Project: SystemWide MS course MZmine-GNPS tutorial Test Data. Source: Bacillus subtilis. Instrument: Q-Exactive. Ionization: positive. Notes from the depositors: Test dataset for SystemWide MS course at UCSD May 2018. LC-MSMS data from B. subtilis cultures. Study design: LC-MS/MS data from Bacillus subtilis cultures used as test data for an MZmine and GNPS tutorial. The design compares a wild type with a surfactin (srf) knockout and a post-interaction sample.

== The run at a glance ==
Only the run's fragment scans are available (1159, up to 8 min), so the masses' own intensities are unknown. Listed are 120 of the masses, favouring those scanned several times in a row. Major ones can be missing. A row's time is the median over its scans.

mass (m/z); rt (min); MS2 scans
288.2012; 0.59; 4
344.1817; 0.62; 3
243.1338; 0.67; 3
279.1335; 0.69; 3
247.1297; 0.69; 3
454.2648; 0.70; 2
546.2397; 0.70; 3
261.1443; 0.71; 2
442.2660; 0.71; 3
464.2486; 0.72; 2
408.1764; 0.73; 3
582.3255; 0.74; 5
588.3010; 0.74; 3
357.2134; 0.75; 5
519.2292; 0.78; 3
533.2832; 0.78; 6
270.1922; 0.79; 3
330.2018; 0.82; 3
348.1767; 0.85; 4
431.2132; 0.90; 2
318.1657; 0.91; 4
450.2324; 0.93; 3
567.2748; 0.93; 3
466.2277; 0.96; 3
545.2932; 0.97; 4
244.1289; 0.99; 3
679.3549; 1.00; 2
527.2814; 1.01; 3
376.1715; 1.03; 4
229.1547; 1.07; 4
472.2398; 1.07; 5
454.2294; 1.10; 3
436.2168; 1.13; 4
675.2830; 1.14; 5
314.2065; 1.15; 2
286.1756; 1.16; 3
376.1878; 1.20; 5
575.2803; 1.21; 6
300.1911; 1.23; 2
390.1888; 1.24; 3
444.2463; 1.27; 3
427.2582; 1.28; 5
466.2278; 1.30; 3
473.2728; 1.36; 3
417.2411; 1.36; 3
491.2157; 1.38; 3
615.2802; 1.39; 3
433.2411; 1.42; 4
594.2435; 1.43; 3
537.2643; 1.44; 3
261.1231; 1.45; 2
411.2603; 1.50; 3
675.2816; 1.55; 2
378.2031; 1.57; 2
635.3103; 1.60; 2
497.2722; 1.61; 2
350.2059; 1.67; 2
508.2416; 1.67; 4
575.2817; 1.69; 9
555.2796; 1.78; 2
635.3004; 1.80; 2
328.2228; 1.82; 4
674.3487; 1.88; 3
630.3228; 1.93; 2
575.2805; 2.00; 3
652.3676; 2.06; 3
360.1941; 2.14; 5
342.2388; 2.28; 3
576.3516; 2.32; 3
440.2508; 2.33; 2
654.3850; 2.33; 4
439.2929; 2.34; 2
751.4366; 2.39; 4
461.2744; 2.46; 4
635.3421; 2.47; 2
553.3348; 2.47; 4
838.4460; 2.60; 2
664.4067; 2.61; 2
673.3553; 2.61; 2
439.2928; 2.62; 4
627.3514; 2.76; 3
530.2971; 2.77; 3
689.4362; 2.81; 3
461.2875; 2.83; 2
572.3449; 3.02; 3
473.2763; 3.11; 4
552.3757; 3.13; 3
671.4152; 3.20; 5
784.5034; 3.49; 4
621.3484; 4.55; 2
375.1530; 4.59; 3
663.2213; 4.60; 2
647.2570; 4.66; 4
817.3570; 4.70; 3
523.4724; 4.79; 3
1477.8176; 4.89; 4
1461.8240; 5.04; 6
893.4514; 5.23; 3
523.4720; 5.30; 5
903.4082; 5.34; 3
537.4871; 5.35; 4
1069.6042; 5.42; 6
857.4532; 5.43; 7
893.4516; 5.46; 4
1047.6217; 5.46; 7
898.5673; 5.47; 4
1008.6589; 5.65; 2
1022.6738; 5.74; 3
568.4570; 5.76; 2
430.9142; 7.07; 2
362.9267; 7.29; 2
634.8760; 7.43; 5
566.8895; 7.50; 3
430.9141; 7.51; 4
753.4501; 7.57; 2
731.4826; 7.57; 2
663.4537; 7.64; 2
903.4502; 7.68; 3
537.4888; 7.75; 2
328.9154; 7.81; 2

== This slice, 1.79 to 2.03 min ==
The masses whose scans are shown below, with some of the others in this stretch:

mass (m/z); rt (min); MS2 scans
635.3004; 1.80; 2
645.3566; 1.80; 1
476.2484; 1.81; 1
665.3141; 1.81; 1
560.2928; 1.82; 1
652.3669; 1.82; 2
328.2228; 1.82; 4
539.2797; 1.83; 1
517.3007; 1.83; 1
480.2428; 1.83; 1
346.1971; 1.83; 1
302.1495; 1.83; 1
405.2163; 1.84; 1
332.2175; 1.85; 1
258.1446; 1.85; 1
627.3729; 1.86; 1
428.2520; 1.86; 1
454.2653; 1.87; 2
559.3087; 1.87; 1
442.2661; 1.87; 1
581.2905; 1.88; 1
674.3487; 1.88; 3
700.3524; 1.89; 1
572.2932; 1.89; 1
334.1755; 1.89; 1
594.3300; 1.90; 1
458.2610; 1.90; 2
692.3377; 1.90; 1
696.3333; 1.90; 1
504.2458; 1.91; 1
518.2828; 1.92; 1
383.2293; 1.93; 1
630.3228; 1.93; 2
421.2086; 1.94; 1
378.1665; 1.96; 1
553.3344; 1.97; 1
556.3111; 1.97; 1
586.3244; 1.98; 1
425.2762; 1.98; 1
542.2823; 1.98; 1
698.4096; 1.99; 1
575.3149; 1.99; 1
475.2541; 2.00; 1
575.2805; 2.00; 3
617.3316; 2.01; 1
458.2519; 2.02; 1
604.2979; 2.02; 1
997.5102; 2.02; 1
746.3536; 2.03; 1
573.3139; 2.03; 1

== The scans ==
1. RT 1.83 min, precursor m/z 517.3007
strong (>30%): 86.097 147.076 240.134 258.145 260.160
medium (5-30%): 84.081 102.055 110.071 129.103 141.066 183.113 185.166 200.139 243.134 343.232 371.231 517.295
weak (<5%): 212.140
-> Low-mass fragments fit 147.076 C5H11N2O3+, 141.066 C6H9N2O2+, 129.103 C6H13N2O+, 110.071 C5H8N3+, 102.055 C4H8NO2+, 86.097 C5H12N+, 84.081 C5H10N+. Formula: undetermined. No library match.

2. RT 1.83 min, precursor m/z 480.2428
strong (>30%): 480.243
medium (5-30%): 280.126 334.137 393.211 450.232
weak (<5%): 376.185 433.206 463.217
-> Ion C20H35N5NaO7+, likely [M+Na]+ of C20H35N5O7; structure open. Confidence 0.96.
Peak assignments:
- 480.243 = C20H35N5NaO7+ (precursor)
- 463.217 = C20H32N4NaO7+ (loss of NH3)
- 450.232 = C19H33N5NaO6+ (loss of CH2O)
- 393.211 = C17H30N4NaO5+ (loss of C3H5NO2)

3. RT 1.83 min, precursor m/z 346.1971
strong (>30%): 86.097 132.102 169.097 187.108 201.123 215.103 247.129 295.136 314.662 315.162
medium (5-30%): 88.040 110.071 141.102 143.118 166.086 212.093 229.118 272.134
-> Ion C15H28N3O6+, likely [M+H]+ of C15H27N3O6; structure open. Confidence 0.95. Class: Polypeptides.
Chance of each structure for C15H27N3O6 [M+H]+:
- Val-Asp-Ile, CCC(C)C(NC(=O)C(CC(=O)O)NC(=O)C(N)C(C)C)C(=O)O, p=0.06
- Asp-Val-Ile, CCC(C)C(NC(=O)C(NC(=O)C(N)CC(=O)O)C(C)C)C(=O)O, p=0.04
- Leu-Asp-Val, CC(C)CC(N)C(=O)NC(CC(=O)O)C(=O)NC(C(=O)O)C(C)C, p=0.04
- Val-Asp-Leu, CC(C)CC(NC(=O)C(CC(=O)O)NC(=O)C(N)C(C)C)C(=O)O, p=0.03
- Asp-Val-Leu, CC(C)CC(NC(=O)C(NC(=O)C(N)CC(=O)O)C(C)C)C(=O)O, p=0.03
- not listed, p=0.80
Peak assignments:
- 247.129 = C10H19N2O5+ (loss of C5H9NO)
- 229.118 = C10H17N2O4+
- 215.103 = C9H15N2O4+
- 212.093 = C10H14NO4+
- 201.123 = C9H17N2O3+
- 187.108 = C8H15N2O3+
- 169.097 = C8H13N2O2+
- 166.086 = C9H12NO2+
- 143.118 = C7H15N2O+
- 141.102 = C7H13N2O+
- 132.102 = C6H14NO2+
- 110.071 = C5H8N3+
- 88.040 = C3H6NO2+
- 86.097 = C5H12N+

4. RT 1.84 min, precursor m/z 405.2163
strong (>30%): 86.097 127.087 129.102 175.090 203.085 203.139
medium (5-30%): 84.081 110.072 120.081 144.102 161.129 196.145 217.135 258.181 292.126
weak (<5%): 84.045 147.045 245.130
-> Ion C17H33N4O5S+, likely [M+H]+ of C17H32N4O5S; structure open. Confidence 0.94. Class: Polypeptides.
Peak assignments:
- 258.181 = C12H24N3O3+
- 203.139 = C9H19N2O3+
- 196.145 = C10H18N3O+
- 175.090 = C7H15N2OS+
- 161.129 = C7H17N2O2+
- 144.102 = C7H14NO2+
- 129.102 = C6H13N2O+
- 127.087 = C6H11N2O+
- 120.081 = C8H10N+
- 110.072 = C5H8N3+
- 86.097 = C5H12N+
- 84.081 = C5H10N+
- 84.045 = C4H6NO+

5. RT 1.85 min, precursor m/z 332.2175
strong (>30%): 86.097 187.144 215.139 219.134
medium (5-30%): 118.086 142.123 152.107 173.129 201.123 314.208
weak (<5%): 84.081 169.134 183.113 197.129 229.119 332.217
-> Ion C15H30N3O5+, likely [M+H]+ of C15H29N3O5; structure open. Confidence 1.00. Class: Polypeptides.
Chance of each structure for C15H29N3O5 [M+H]+:
- Ile-Thr-Val, CCC(C)C(N)C(=O)NC(C(=O)NC(C(=O)O)C(C)C)C(C)O, p=0.28
- Leu-Thr-Val, CC(C)CC(N)C(=O)NC(C(=O)NC(C(=O)O)C(C)C)C(C)O, p=0.18
- not listed, p=0.54
Peak assignments:
- 332.217 = C15H30N3O5+ (precursor)
- 314.208 = C15H28N3O4+ (loss of H2O)
- 229.119 = C10H17N2O4+
- 219.134 = C9H19N2O4+
- 215.139 = C10H19N2O3+
- 201.123 = C9H17N2O3+
- 197.129 = C10H17N2O2+
- 187.144 = C9H19N2O2+
- 173.129 = C8H17N2O2+
- 169.134 = C9H17N2O+
- 152.107 = C9H14NO+
- 142.123 = C8H16NO+
- 118.086 = C5H12NO2+
- 86.097 = C5H12N+

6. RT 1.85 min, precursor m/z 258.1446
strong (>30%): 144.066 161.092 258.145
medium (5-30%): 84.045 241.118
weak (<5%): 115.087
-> Composition C11H20N3O4+; not identified further. Confidence 0.99. Class: Carboxylic acids and derivatives.
Peak assignments:
- 258.145 = C11H20N3O4+ (precursor)
- 241.118 = C11H17N2O4+ (loss of NH3)
- 161.092 = C6H13N2O3+ (loss of C5H7NO)
- 144.066 = C6H10NO3+
- 84.045 = C4H6NO+

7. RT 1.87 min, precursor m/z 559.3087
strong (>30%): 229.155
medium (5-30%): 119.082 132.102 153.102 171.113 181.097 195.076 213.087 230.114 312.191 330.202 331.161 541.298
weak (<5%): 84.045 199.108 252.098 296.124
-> Ion C24H43N6O9+, likely [M+H]+ of C24H42N6O9; structure open. Confidence 1.00.
Peak assignments:
- 541.298 = C24H41N6O8+ (loss of H2O)
- 331.161 = C13H23N4O6+
- 330.202 = C15H28N3O5+
- 312.191 = C15H26N3O4+
- 252.098 = C11H14N3O4+
- 230.114 = C9H16N3O4+
- 229.155 = C11H21N2O3+
- 213.087 = C9H13N2O4+
- 199.108 = C9H15N2O3+
- 195.076 = C9H11N2O3+
- 181.097 = C9H13N2O2+
- 171.113 = C8H15N2O2+
- 153.102 = C8H13N2O+
- 132.102 = C6H14NO2+
- 119.082 = C4H11N2O2+
- 84.045 = C4H6NO+

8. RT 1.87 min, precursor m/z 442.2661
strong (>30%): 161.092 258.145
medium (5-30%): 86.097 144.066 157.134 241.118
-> Ion C20H36N5O6+, likely [M+H]+ of C20H35N5O6; structure open. Confidence 0.98.
Peak assignments:
- 258.145 = C11H20N3O4+
- 241.118 = C11H17N2O4+
- 161.092 = C6H13N2O3+
- 157.134 = C8H17N2O+
- 144.066 = C6H10NO3+
- 86.097 = C5H12N+

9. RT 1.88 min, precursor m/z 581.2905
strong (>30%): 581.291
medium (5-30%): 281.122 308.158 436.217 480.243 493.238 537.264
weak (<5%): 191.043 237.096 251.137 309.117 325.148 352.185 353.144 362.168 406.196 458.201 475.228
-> Appears at about the same time as scan 7, and together they fit one molecule, C24H42N6O9, as [M+H]+ there and [M+Na]+ here. That would make the ion C24H42N6NaO9+.
Peak assignments:
- 581.291 = C24H42N6NaO9+ (precursor)
- 493.238 = C20H34N6NaO7+ (loss of C4H8O2)
- 480.243 = C20H35N5NaO7+
- 475.228 = C20H32N6NaO6+
- 436.217 = C18H31N5NaO6+
- 353.144 = C13H22N4NaO6+
- 352.185 = C15H27N3NaO5+
- 251.137 = C11H20N2NaO3+
- 191.043 = C7H8N2NaO3+

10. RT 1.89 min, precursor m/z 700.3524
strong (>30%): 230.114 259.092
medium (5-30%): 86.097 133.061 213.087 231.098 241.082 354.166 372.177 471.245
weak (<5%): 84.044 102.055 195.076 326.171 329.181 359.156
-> Ion C30H50N7O12+, likely [M+H]+ of C30H49N7O12; structure open. Confidence 0.99. Class: Carboxylic acids and derivatives.
Chance of each structure for C30H49N7O12 [M+H]+:
- CCC(C)C(NC(=O)C(CCC(=O)O)NC(=O)C(N)CCC(=O)O)C(=O)NC(C(=O)N1CCCC1C(=O)NC(CC(N)=O)C(=O)O)C(C)C, p=0.49
- not listed, p=0.51
Peak assignments:
- 326.171 = C15H24N3O5+
- 259.092 = C10H15N2O6+
- 241.082 = C10H13N2O5+
- 231.098 = C9H15N2O5+
- 230.114 = C9H16N3O4+
- 213.087 = C9H13N2O4+
- 133.061 = C4H9N2O3+
- 86.097 = C5H12N+

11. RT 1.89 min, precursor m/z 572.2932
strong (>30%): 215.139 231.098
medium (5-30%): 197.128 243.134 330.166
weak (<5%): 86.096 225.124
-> Ion C25H42N5O10+, likely [M+H]+ of C25H41N5O10; structure open. Confidence 0.99.
Chance of each structure for C25H41N5O10 [M+H]+:
- CCC(C)C(NC(=O)C(N)CCC(=O)O)C(=O)NC(C(=O)N1CCCC1C(=O)NC(CC(=O)O)C(=O)O)C(C)C (in silico), p=0.06
- CC(C)CC(NC(=O)C(N)CCC(=O)O)C(=O)NC(C(=O)N1CCCC1C(=O)NC(CC(=O)O)C(=O)O)C(C)C (in silico), p=0.04
- not listed, p=0.90
Peak assignments:
- 330.166 = C14H24N3O6+
- 243.134 = C11H19N2O4+
- 231.098 = C9H15N2O5+
- 215.139 = C10H19N2O3+
- 197.128 = C10H17N2O2+
- 86.096 = C5H12N+

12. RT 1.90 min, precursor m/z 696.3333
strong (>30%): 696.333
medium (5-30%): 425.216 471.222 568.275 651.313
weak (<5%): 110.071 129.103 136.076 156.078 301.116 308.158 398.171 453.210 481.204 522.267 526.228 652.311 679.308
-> Ion C32H47N7NaO9+, likely [M+Na]+ of C32H47N7O9; structure open. Confidence 0.99.
Chance of each structure for C32H47N7O9 [M+Na]+:
- CC(N)C(=O)NC(C(=O)N1CCCC1C(=O)NC(Cc1ccc(O)cc1)C(=O)N1CCCC1C(=O)NC(CCC(N)=O)C(=O)O)C(C)C, p=0.43
- CC(=O)NCCCCC(N)C(=O)N1CCCC1C(=O)NC(Cc1ccc(O)cc1)C(=O)N1CCCC1C(=O)NC(CCC(N)=O)C(=O)O (in silico), p=0.05
- not listed, p=0.52
Peak assignments:
- 696.333 = C32H47N7NaO9+ (precursor)
- 679.308 = C32H44N6NaO9+ (loss of NH3)
- 651.313 = C31H44N6NaO8+ (loss of CH3NO)
- 136.076 = C8H10NO+
- 129.103 = C6H13N2O+
- 110.071 = C5H8N3+

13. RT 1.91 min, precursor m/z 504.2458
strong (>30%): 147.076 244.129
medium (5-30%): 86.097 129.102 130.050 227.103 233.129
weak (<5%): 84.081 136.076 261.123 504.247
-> Composition C24H34N5O7+; not identified further. Confidence 1.00. Class: Polypeptides.
Peak assignments:
- 504.247 = C24H34N5O7+ (precursor)
- 261.123 = C14H17N2O3+
- 244.129 = C10H18N3O4+
- 233.129 = C13H17N2O2+
- 227.103 = C10H15N2O4+
- 147.076 = C5H11N2O3+
- 136.076 = C8H10NO+
- 130.050 = C5H8NO3+
- 129.102 = C6H13N2O+
- 86.097 = C5H12N+

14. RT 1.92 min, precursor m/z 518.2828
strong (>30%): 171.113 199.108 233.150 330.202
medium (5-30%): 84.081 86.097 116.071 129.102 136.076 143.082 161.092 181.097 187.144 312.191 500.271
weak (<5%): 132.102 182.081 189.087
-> Ion C22H40N5O9+, likely [M+H]+ of C22H39N5O9; structure open. Confidence 0.99. Class: Polypeptides.
Peak assignments:
- 500.271 = C22H38N5O8+ (loss of H2O)
- 330.202 = C15H28N3O5+
- 312.191 = C15H26N3O4+
- 233.150 = C10H21N2O4+
- 199.108 = C9H15N2O3+
- 189.087 = C7H13N2O4+
- 187.144 = C9H19N2O2+
- 182.081 = C9H12NO3+
- 181.097 = C9H13N2O2+
- 171.113 = C8H15N2O2+
- 161.092 = C6H13N2O3+
- 143.082 = C6H11N2O2+
- 136.076 = C8H10NO+
- 132.102 = C6H14NO2+
- 129.102 = C6H13N2O+
- 116.071 = C5H10NO2+
- 86.097 = C5H12N+
- 84.081 = C5H10N+

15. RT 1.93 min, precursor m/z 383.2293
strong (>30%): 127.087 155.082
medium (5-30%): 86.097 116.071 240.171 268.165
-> Ion C18H31N4O5+, likely [M+H]+ of C18H30N4O5; structure open. Confidence 0.98. Class: Polypeptides.
Chance of each structure for C18H30N4O5 [M+H]+:
- CCC(C)C(NC(=O)C1CCCN1C(=O)CN)C(=O)N1CCCC1C(=O)O, p=0.18
- CC(C)CC(NC(=O)C1CCCN1C(=O)CN)C(=O)N1CCCC1C(=O)O (in silico), p=0.08
- not listed, p=0.74
Peak assignments:
- 268.165 = C13H22N3O3+
- 240.171 = C12H22N3O2+
- 155.082 = C7H11N2O2+
- 127.087 = C6H11N2O+
- 116.071 = C5H10NO2+
- 86.097 = C5H12N+

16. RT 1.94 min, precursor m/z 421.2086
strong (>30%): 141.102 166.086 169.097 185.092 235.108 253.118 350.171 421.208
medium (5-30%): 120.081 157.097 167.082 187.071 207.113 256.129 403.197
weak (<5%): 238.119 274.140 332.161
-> Ion C20H29N4O6+, likely [M+H]+ of C20H28N4O6; structure open. Confidence 1.00.
Chance of each structure for C20H28N4O6 [M+H]+:
- CC(N)C(=O)N1CCCC1C(=O)NC(CO)C(=O)NC(Cc1ccccc1)C(=O)O (in silico), p=0.22
- not listed, p=0.78
Peak assignments:
- 421.208 = C20H29N4O6+ (precursor)
- 403.197 = C20H27N4O5+ (loss of H2O)
- 350.171 = C17H24N3O5+ (loss of C3H5NO)
- 274.140 = C11H20N3O5+
- 256.129 = C11H18N3O4+
- 253.118 = C12H17N2O4+
- 235.108 = C12H15N2O3+
- 207.113 = C11H15N2O2+
- 187.071 = C7H11N2O4+
- 185.092 = C8H13N2O3+
- 169.097 = C8H13N2O2+
- 167.082 = C8H11N2O2+
- 166.086 = C9H12NO2+
- 157.097 = C7H13N2O2+
- 141.102 = C7H13N2O+
- 120.081 = C8H10N+

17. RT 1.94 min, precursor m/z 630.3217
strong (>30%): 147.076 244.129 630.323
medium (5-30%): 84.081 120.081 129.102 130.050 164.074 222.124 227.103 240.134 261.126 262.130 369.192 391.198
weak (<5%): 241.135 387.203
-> Ion C30H44N7O8+, likely [M+H]+ of C30H43N7O8; structure open. Confidence 0.96. Class: Polypeptides.
Chance of each structure for C30H43N7O8 [M+H]+:
- NCCCCC(NC(=O)C1CCC(=O)N1)C(=O)NC(Cc1ccccc1)C(=O)N1CCCC1C(=O)NC(CCC(N)=O)C(=O)O (in silico), p=0.23
- not listed, p=0.77
Peak assignments:
- 630.323 = C30H44N7O8+ (precursor)
- 391.198 = C19H27N4O5+
- 244.129 = C10H18N3O4+
- 240.134 = C11H18N3O3+
- 227.103 = C10H15N2O4+
- 222.124 = C11H16N3O2+
- 147.076 = C5H11N2O3+
- 130.050 = C5H8NO3+
- 129.102 = C6H13N2O+
- 120.081 = C8H10N+
- 84.081 = C5H10N+

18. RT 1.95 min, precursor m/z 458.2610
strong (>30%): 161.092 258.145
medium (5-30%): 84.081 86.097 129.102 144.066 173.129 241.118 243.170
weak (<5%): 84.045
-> Comes out with scan 2, and the two masses fit one molecule, C20H35N5O7, as [M+Na]+ there and [M+H]+ here. So this ion is probably C20H36N5O7+.
Peak assignments:
- 258.145 = C11H20N3O4+
- 243.170 = C12H23N2O3+
- 241.118 = C11H17N2O4+
- 173.129 = C8H17N2O2+
- 161.092 = C6H13N2O3+
- 144.066 = C6H10NO3+
- 129.102 = C6H13N2O+
- 86.097 = C5H12N+
- 84.081 = C5H10N+

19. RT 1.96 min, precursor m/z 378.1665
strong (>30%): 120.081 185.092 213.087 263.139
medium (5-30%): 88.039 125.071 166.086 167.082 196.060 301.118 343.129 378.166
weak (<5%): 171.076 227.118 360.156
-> [M+H]+ of C18H23N3O6; a weak lead is Asp-Pro-Phe, NC(CC(=O)O)C(=O)N1CCCC1C(=O)NC(Cc1ccccc1)C(=O)O or something close to it. Confidence 0.54. Class: Polypeptides.
Peak assignments:
- 378.166 = C18H24N3O6+ (precursor)
- 360.156 = C18H22N3O5+ (loss of H2O)
- 343.129 = C18H19N2O5+ (loss of H2O + NH3)
- 301.118 = C16H17N2O4+ (loss of C2H7NO2)
- 263.139 = C14H19N2O3+
- 227.118 = C14H15N2O+
- 213.087 = C9H13N2O4+
- 196.060 = C9H10NO4+
- 185.092 = C8H13N2O3+
- 171.076 = C7H11N2O3+
- 167.082 = C8H11N2O2+
- 166.086 = C9H12NO2+
- 125.071 = C6H9N2O+
- 120.081 = C8H10N+
- 88.039 = C3H6NO2+

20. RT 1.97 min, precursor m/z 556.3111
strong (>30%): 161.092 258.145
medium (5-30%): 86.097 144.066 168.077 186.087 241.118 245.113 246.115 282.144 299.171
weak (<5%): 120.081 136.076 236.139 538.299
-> Ion C24H42N7O8+, likely [M+H]+ of C24H41N7O8; structure open. Confidence 0.99. Class: Polypeptides.
Peak assignments:
- 538.299 = C24H40N7O7+ (loss of H2O)
- 282.144 = C13H20N3O4+
- 258.145 = C11H20N3O4+
- 245.113 = C10H17N2O5+
- 241.118 = C11H17N2O4+
- 186.087 = C7H12N3O3+
- 168.077 = C7H10N3O2+
- 161.092 = C6H13N2O3+
- 144.066 = C6H10NO3+
- 136.076 = C8H10NO+
- 86.097 = C5H12N+

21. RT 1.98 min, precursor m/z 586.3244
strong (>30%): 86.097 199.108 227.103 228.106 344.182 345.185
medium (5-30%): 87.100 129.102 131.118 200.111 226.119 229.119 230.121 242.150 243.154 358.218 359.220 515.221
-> Low-mass fragments fit 131.118 C6H15N2O+, 129.102 C6H13N2O+, 86.097 C5H12N+. Formula: undetermined. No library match.

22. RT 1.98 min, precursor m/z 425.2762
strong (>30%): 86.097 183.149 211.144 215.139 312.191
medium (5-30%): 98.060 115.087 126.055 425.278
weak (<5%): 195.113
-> Ion C21H37N4O5+, likely [M+H]+ of C21H36N4O5; structure open. Confidence 1.00. Class: Polypeptides.
Chance of each structure for C21H36N4O5 [M+H]+:
- CCC(C)C(N)C(=O)N1CCCC1C(=O)N1CCCC1C(=O)NC(C(=O)O)C(C)C (in silico), p=0.12
- CC(C)CC(N)C(=O)N1CCCC1C(=O)N1CCCC1C(=O)NC(C(=O)O)C(C)C (in silico), p=0.08
- not listed, p=0.80
Peak assignments:
- 425.278 = C21H37N4O5+ (precursor)
- 312.191 = C15H26N3O4+
- 215.139 = C10H19N2O3+
- 211.144 = C11H19N2O2+
- 195.113 = C10H15N2O2+
- 183.149 = C10H19N2O+
- 126.055 = C6H8NO2+
- 115.087 = C5H11N2O+
- 98.060 = C5H8NO+
- 86.097 = C5H12N+

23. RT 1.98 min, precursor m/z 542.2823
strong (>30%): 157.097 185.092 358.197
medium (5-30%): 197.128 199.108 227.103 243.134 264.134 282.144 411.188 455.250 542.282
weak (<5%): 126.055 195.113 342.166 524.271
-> Ion C24H40N5O9+, likely [M+H]+ of C24H39N5O9; structure open. Confidence 1.00. Class: Polypeptides.
Chance of each structure for C24H39N5O9 [M+H]+:
- CC(C)CC(NC(=O)C(CCC(=O)O)NC(=O)C1CCCN1C(=O)C1CCCN1C(=O)C(N)CO)C(=O)O (in silico), p=0.12
- CCC(C)C(NC(=O)C(CCC(=O)O)NC(=O)C1CCCN1C(=O)C1CCCN1C(=O)C(N)CO)C(=O)O (in silico), p=0.08
- not listed, p=0.80
Peak assignments:
- 542.282 = C24H40N5O9+ (precursor)
- 455.250 = C21H35N4O7+ (loss of C3H5NO2)
- 411.188 = C18H27N4O7+
- 358.197 = C16H28N3O6+
- 282.144 = C13H20N3O4+
- 264.134 = C13H18N3O3+
- 243.134 = C11H19N2O4+
- 227.103 = C10H15N2O4+
- 199.108 = C9H15N2O3+
- 197.128 = C10H17N2O2+
- 195.113 = C10H15N2O2+
- 185.092 = C8H13N2O3+
- 157.097 = C7H13N2O2+

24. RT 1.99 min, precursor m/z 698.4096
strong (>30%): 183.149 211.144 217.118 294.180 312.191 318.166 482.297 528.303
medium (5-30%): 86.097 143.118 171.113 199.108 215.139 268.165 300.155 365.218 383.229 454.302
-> Ion C32H56N7O10+, likely [M+H]+ of C32H55N7O10; structure open. Confidence 0.97. Class: Polypeptides.
Peak assignments:
- 528.303 = C24H42N5O8+
- 318.166 = C13H24N3O6+
- 312.191 = C15H26N3O4+
- 300.155 = C13H22N3O5+
- 294.180 = C15H24N3O3+
- 268.165 = C13H22N3O3+
- 217.118 = C9H17N2O4+
- 215.139 = C10H19N2O3+
- 211.144 = C11H19N2O2+
- 199.108 = C9H15N2O3+
- 183.149 = C10H19N2O+
- 171.113 = C8H15N2O2+
- 143.118 = C7H15N2O+
- 86.097 = C5H12N+

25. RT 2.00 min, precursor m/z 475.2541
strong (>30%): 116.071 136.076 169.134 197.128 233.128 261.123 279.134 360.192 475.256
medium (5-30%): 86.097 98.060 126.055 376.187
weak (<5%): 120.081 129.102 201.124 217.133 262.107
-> Ion C24H35N4O6+, likely [M+H]+ of C24H34N4O6; structure open. Confidence 1.00. Class: Polypeptides.
Chance of each structure for C24H34N4O6 [M+H]+:
- CC(C)C(N)C(=O)N1CCCC1C(=O)NC(Cc1ccc(O)cc1)C(=O)N1CCCC1C(=O)O (in silico), p=0.23
- not listed, p=0.77
Peak assignments:
- 475.256 = C24H35N4O6+ (precursor)
- 376.187 = C19H26N3O5+ (loss of C5H9NO)
- 360.192 = C19H26N3O4+
- 279.134 = C14H19N2O4+
- 262.107 = C14H16NO4+
- 261.123 = C14H17N2O3+
- 233.128 = C13H17N2O2+
- 201.124 = C9H17N2O3+
- 197.128 = C10H17N2O2+
- 169.134 = C9H17N2O+
- 136.076 = C8H10NO+
- 126.055 = C6H8NO2+
- 116.071 = C5H10NO2+
- 98.060 = C5H8NO+
- 86.097 = C5H12N+

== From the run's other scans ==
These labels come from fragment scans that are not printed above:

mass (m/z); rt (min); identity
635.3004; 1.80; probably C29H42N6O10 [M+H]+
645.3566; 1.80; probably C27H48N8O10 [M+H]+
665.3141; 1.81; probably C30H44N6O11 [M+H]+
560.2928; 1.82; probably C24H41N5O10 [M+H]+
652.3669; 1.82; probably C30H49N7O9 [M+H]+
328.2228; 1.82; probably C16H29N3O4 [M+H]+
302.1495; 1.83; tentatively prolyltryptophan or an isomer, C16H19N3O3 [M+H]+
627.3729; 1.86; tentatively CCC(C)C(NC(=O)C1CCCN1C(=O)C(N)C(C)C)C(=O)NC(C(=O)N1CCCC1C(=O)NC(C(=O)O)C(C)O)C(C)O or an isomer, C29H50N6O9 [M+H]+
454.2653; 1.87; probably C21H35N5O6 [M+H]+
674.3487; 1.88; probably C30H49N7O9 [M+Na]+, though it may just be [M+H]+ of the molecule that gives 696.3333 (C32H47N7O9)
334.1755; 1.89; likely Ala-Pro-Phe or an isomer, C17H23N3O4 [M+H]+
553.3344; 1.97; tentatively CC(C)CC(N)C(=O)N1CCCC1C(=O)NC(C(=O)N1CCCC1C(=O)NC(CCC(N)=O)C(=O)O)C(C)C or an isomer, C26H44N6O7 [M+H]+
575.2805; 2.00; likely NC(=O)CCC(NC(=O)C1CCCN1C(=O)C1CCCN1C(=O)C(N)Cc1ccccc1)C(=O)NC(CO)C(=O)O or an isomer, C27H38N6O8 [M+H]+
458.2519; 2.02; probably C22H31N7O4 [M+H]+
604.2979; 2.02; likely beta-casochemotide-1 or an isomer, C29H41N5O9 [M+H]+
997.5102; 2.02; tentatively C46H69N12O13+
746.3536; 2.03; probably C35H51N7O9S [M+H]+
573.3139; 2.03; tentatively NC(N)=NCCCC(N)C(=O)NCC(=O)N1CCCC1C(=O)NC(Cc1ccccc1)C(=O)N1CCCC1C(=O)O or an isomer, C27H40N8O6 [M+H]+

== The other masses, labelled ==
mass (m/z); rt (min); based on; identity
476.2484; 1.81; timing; probably [M+Na]+ of the molecule that gives 454.2653 (C21H35N5O6)
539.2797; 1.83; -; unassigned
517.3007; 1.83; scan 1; unassigned
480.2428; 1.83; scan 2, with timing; probably [M+Na]+ of the molecule that gives 458.2610 (C20H35N5O7)
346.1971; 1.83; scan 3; probably C15H27N3O6 [M+H]+
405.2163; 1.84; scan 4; probably C17H32N4O5S [M+H]+
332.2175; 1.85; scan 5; probably C15H29N3O5 [M+H]+
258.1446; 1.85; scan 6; C11H20N3O4+
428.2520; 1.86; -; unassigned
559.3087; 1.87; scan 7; probably C24H42N6O9 [M+H]+
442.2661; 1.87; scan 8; probably C20H35N5O6 [M+H]+
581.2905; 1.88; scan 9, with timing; probably [M+Na]+ of the molecule that gives 559.3087 (C24H42N6O9)
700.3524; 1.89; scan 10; probably C30H49N7O12 [M+H]+
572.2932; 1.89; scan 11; probably C25H41N5O10 [M+H]+
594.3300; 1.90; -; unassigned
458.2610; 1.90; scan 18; probably C20H35N5O7 [M+H]+
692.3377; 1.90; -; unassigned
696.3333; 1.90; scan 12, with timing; probably C32H47N7O9 [M+Na]+, though it may just be [M+2Na-H]+ of the molecule that gives 652.3669 (C30H49N7O9)
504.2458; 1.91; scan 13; C24H34N5O7+
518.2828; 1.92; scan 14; probably C22H39N5O9 [M+H]+
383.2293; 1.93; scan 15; probably C18H30N4O5 [M+H]+
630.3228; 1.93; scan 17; probably C30H43N7O8 [M+H]+
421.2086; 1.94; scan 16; probably C20H28N4O6 [M+H]+
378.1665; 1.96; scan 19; tentatively Asp-Pro-Phe or an isomer, C18H23N3O6 [M+H]+
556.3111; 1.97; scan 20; probably C24H41N7O8 [M+H]+
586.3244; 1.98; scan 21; unassigned
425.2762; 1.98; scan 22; probably C21H36N4O5 [M+H]+
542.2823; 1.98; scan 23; probably C24H39N5O9 [M+H]+
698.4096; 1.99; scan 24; probably C32H55N7O10 [M+H]+
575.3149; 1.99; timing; probably [M+Na]+ of the molecule that gives 553.3344 (C26H44N6O7)
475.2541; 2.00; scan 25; probably C24H34N4O6 [M+H]+
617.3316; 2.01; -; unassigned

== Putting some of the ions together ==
- At 1.87 min, 2 masses probably come from one molecule, C21H35N5O6: 454.2653 [M+H]+ and 476.2484 [M+Na]+.
- At 1.87 min, 2 masses probably come from one molecule, C24H42N6O9: 559.3087 [M+H]+ and 581.2905 [M+Na]+.
- At 1.90 min, 2 masses probably come from one molecule, C20H35N5O7: 458.2610 [M+H]+ and 480.2428 [M+Na]+.
- At 1.97 min, 2 masses probably come from one molecule, tentatively CC(C)CC(N)C(=O)N1CCCC1C(=O)NC(C(=O)N1CCCC1C(=O)NC(CCC(N)=O)C(=O)O)C(C)C or an isomer (C26H44N6O7): 553.3344 [M+H]+ and 575.3149 [M+Na]+.